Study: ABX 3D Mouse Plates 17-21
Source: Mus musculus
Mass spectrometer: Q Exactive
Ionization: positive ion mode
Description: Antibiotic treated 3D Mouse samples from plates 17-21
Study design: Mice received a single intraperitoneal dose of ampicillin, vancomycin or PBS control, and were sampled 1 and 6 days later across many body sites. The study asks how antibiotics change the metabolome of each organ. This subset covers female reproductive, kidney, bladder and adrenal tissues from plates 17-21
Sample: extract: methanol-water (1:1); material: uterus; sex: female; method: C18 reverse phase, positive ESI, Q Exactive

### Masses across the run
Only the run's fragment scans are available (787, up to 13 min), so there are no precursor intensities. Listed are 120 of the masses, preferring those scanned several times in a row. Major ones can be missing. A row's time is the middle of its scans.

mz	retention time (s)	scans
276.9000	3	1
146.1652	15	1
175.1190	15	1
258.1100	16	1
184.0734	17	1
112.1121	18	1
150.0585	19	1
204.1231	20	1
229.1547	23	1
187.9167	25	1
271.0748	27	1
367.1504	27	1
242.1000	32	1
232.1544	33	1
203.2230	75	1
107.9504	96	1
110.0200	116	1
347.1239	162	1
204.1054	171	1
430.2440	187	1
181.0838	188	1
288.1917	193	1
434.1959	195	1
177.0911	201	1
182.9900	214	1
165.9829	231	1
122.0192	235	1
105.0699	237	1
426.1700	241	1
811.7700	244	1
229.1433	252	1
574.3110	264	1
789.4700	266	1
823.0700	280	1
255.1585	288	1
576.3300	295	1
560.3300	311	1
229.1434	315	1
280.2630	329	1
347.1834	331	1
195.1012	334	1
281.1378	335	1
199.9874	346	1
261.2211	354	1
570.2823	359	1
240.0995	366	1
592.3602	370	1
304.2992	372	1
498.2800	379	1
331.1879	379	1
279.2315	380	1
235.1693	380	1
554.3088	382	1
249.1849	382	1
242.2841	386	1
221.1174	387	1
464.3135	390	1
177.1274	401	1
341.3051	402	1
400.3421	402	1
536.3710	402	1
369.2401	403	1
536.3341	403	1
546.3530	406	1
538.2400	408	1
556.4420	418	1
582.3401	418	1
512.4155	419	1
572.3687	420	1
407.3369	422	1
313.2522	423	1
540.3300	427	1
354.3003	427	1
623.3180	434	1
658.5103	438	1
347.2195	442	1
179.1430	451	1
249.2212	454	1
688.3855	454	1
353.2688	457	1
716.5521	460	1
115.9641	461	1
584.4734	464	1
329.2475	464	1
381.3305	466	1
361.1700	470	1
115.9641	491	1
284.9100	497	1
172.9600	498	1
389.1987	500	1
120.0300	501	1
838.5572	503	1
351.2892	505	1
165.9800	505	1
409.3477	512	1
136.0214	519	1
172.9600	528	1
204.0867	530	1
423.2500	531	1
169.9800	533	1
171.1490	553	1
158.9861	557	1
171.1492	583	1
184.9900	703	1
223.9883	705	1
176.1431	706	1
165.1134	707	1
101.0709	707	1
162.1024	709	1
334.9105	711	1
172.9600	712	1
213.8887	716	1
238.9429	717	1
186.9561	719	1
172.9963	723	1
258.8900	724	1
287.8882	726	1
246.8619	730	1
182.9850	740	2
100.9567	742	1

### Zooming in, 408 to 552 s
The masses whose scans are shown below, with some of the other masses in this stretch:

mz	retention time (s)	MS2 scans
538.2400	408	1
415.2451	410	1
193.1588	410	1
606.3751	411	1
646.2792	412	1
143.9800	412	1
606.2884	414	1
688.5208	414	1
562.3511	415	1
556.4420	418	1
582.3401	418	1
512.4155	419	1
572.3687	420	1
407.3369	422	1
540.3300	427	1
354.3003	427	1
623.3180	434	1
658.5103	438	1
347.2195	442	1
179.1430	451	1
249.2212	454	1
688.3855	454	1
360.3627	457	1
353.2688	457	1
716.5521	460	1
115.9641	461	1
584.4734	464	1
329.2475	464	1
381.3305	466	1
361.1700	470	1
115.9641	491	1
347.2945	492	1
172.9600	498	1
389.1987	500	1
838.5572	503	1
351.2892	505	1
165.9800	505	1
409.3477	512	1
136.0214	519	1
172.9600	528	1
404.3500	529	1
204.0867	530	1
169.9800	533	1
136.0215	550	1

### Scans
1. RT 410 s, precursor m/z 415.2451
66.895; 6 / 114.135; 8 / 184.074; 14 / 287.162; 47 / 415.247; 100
Tentative composition C23H36NaO5+.
Fragment ions:
- 415.247 precursor
- 287.162 C16H24NaO3+

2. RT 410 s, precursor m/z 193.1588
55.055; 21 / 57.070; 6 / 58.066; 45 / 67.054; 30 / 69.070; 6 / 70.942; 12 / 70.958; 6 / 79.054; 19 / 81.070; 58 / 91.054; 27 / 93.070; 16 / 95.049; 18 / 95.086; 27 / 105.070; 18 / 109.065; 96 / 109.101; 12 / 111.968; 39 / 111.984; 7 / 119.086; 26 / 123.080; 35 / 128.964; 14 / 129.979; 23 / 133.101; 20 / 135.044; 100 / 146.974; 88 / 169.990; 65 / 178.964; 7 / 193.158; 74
Composition C13H21O+; not identified further.
Fragment ions:
- 193.158 precursor
- 133.101 C10H13+ (loss of C3H8O)
- 123.080 C8H11O+ (loss of C5H10)
- 119.086 C9H11+ (loss of C4H10O)
- 109.101 C8H13+ (loss of C5H8O)
- 109.065 C7H9O+ (loss of C6H12)
- 105.070 C8H9+ (loss of C5H12O)
- 95.086 C7H11+ (loss of C6H10O)
- 95.049 C6H7O+ (loss of C7H14)
- 93.070 C7H9+
- 91.054 C7H7+
- 81.070 C6H9+
- 79.054 C6H7+
- 69.070 C5H9+
- 67.054 C5H7+
- 57.070 C4H9+
- 55.055 C4H7+

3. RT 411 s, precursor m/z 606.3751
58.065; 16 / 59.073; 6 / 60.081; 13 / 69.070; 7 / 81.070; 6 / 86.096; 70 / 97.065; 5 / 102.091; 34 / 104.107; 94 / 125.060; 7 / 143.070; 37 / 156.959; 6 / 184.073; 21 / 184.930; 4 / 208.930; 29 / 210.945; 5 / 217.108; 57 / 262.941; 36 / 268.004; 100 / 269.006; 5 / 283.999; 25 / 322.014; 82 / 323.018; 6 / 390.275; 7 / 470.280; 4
Tentative composition C30H57NO9P+. This scan alone may not settle the call.
Fragment ions:
- 217.108 C10H17O5+
- 184.073 C5H15NO4P+
- 143.070 C7H11O3+
- 125.060 C7H9O2+
- 104.107 C5H14NO+
- 102.091 C5H12NO+
- 97.065 C6H9O+
- 86.096 C5H12N+
- 81.070 C6H9+
- 69.070 C5H9+
- 60.081 C3H10N+
- 58.065 C3H8N+

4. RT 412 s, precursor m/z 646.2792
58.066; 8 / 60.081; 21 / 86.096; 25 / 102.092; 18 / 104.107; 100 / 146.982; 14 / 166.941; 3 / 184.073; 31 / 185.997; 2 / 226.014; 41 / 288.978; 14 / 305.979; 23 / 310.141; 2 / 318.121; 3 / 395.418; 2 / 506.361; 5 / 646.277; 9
Fragments with one fitting formula: 104.107 C5H14NO+, 102.092 C5H12NO+, 86.096 C5H12N+, 60.081 C3H10N+, 58.066 C3H8N+. Often a marker: 104.107 (choline); isomers are possible.

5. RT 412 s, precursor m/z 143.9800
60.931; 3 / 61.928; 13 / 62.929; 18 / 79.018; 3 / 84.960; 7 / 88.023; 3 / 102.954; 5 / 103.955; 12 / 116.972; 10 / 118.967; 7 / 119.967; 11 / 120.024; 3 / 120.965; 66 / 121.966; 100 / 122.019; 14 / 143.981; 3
Likely inorganic or metal-containing ion.

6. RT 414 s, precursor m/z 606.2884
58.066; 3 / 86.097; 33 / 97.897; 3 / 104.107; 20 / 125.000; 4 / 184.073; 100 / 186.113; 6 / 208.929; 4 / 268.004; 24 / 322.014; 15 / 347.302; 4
Fragments with one fitting formula: 104.107 C5H14NO+, 86.097 C5H12N+. Often a marker: 104.107 (choline); isomers are possible. Candidate ion formulas, none certain: C29H45NNaO11+ 0.47.

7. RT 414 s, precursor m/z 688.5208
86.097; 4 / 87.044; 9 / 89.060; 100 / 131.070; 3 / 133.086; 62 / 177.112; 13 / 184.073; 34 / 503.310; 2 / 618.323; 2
Fragments with one fitting formula: 133.086 C6H13O3+, 89.060 C4H9O2+, 87.044 C4H7O2+. Often a marker: 133.086 (polyethylene glycol unit), 89.060 (polyethylene glycol unit); isomers are possible.

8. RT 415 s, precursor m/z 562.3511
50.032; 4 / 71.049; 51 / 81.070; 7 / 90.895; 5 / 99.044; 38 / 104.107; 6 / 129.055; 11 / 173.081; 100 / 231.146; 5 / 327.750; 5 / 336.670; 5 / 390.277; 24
Fragments with one fitting formula: 129.055 C6H9O3+, 104.107 C5H14NO+, 99.044 C5H7O2+, 81.070 C6H9+, 71.049 C4H7O+. Candidate ion formulas, none certain: C28H53NO8P+ 0.20.

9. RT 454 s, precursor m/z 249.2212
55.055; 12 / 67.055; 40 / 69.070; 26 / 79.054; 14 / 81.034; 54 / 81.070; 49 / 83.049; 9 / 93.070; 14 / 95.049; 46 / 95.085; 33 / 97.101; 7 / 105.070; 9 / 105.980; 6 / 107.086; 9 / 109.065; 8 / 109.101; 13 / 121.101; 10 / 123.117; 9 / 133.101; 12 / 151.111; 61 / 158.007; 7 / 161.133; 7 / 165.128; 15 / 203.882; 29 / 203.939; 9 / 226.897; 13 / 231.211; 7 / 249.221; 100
Composition C17H29O+; not identified further.
Fragment ions:
- 249.221 precursor
- 231.211 C17H27+ (loss of H2O)
- 165.128 C11H17O+ (loss of C6H12)
- 161.133 C12H17+ (loss of C5H12O)
- 151.111 C10H15O+ (loss of C7H14)
- 133.101 C10H13+
- 123.117 C9H15+
- 121.101 C9H13+
- 109.101 C8H13+
- 109.065 C7H9O+
- 107.086 C8H11+
- 105.070 C8H9+
- 97.101 C7H13+
- 95.085 C7H11+
- 95.049 C6H7O+
- 93.070 C7H9+
- 83.049 C5H7O+
- 81.070 C6H9+
- 81.034 C5H5O+
- 79.054 C6H7+
- 69.070 C5H9+
- 67.055 C5H7+
- 55.055 C4H7+

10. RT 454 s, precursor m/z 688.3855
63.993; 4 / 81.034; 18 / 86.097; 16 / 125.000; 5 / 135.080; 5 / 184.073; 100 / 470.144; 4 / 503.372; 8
Fragments with one fitting formula: 135.080 C9H11O+, 86.097 C5H12N+, 81.034 C5H5O+. Candidate ion formulas, none certain: C41H54NO8+ 0.18.

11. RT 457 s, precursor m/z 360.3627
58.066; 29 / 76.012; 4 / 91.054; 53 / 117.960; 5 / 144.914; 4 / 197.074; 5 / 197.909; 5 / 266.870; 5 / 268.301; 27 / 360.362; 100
Cetalkonium, CCCCCCCCCCCCCCCC[N+](C)(C)Cc1ccccc1 or a close isomer (C25H46N, [M]+). Likely class: Benzene and substituted derivatives.
Fragment ions:
- 360.362 precursor
- 268.301 C18H38N+ (loss of C7H8)
- 91.054 C7H7+
- 58.066 C3H8N+

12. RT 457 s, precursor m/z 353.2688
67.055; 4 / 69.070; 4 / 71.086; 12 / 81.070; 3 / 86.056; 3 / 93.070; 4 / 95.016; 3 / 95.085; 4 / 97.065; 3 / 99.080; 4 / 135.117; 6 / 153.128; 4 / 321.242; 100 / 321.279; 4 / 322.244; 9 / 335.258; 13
Ion C21H37O4+, likely [M+H]+ of C21H36O4; structure open.
Fragment ions:
- 335.258 C21H35O3+ (loss of H2O)
- 321.242 C20H33O3+ (loss of CH4O)
- 135.117 C10H15+
- 99.080 C6H11O+
- 95.085 C7H11+
- 71.086 C5H11+
- 69.070 C5H9+
Ranked candidates for C21H36O4 [M+H]+:
- 0.21 methyl 8-[5-(3-oxooct-1-enyl)oxolan-2-yl]octanoate, CCCCCC(=O)C=CC1CCC(CCCCCCCC(=O)OC)O1
- 0.10 CCCCCC(=O)CC=C1CCC(O)C1CCCCCCC(=O)OC
- 0.69 none of these

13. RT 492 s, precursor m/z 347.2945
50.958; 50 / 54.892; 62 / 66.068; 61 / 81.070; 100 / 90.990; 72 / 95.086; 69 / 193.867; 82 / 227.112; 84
Tentative composition C23H39O2+.

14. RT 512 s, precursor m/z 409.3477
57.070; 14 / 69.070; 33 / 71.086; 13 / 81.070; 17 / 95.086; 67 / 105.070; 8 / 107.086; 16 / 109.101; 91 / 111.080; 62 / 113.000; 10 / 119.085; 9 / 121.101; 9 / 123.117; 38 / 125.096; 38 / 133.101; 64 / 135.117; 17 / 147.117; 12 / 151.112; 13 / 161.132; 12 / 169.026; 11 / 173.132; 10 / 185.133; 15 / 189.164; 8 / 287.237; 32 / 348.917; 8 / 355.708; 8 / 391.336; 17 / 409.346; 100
Losses from the precursor: H2O to 391.336. Candidate ion formulas, none certain: C29H45O+ 0.86. If C29H45O+: fragment formulas: 391.336 C29H43+, 287.237 C20H31O+, 189.164 C14H21+, 185.133 C14H17+, 173.132 C13H17+, 161.132 C12H17+, 151.112 C10H15O+, 147.117 C11H15+, 135.117 C10H15+, 133.101 C10H13+, 125.096 C8H13O+, 123.117 C9H15+, 121.101 C9H13+, 119.085 C9H11+, 111.080 C7H11O+, 109.101 C8H13+, 107.086 C8H11+, 105.070 C8H9+, 95.086 C7H11+, 81.070 C6H9+, 71.086 C5H11+, 69.070 C5H9+, 57.070 C4H9+.

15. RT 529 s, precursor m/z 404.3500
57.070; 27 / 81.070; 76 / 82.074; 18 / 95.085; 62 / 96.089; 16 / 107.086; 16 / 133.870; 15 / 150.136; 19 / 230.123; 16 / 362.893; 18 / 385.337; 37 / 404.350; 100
Fragments with one fitting formula: 107.086 C8H11+, 95.085 C7H11+, 81.070 C6H9+, 57.070 C4H9+.

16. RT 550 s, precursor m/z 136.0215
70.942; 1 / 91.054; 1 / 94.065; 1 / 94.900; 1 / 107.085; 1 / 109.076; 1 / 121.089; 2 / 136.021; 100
Tentative composition C7H6NS+.

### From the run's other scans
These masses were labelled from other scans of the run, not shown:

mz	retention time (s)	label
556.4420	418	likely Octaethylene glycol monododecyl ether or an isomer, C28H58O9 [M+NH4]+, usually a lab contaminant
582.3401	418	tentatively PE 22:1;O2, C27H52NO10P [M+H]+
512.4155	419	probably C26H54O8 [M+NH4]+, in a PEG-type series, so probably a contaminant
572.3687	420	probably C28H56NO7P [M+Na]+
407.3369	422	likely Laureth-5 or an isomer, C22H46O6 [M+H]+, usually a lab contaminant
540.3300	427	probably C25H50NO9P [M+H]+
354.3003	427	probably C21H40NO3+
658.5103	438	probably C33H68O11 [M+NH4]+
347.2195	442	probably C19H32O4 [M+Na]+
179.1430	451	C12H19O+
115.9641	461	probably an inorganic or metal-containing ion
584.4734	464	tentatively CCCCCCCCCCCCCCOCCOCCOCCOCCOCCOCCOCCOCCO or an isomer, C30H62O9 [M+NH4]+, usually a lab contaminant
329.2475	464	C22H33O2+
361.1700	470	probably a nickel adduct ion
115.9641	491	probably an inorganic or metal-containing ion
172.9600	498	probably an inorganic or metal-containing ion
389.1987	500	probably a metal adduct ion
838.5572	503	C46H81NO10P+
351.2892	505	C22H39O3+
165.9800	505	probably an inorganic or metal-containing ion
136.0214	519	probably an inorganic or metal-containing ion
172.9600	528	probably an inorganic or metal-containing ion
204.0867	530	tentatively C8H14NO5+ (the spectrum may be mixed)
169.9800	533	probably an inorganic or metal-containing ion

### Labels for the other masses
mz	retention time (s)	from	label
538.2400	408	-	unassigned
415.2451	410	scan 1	tentatively C23H36NaO5+
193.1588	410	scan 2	C13H21O+
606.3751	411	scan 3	tentatively C30H57NO9P+
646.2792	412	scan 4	unassigned
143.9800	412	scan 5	probably an inorganic or metal-containing ion
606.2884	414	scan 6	unassigned
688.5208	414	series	likely a PEG-type polymer or detergent, in a series with steps of C2H4O
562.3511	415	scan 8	unassigned
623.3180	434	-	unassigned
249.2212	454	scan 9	C17H29O+
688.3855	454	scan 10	unassigned
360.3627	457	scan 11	Cetalkonium or an isomer, C25H46N [M]+, usually a lab contaminant
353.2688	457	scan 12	probably C21H36O4 [M+H]+
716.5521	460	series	likely a PEG-type polymer or detergent, in a series with steps of C2H4O
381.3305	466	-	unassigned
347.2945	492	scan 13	tentatively C23H39O2+
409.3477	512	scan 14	unassigned
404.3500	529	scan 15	unassigned
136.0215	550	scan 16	tentatively C7H6NS+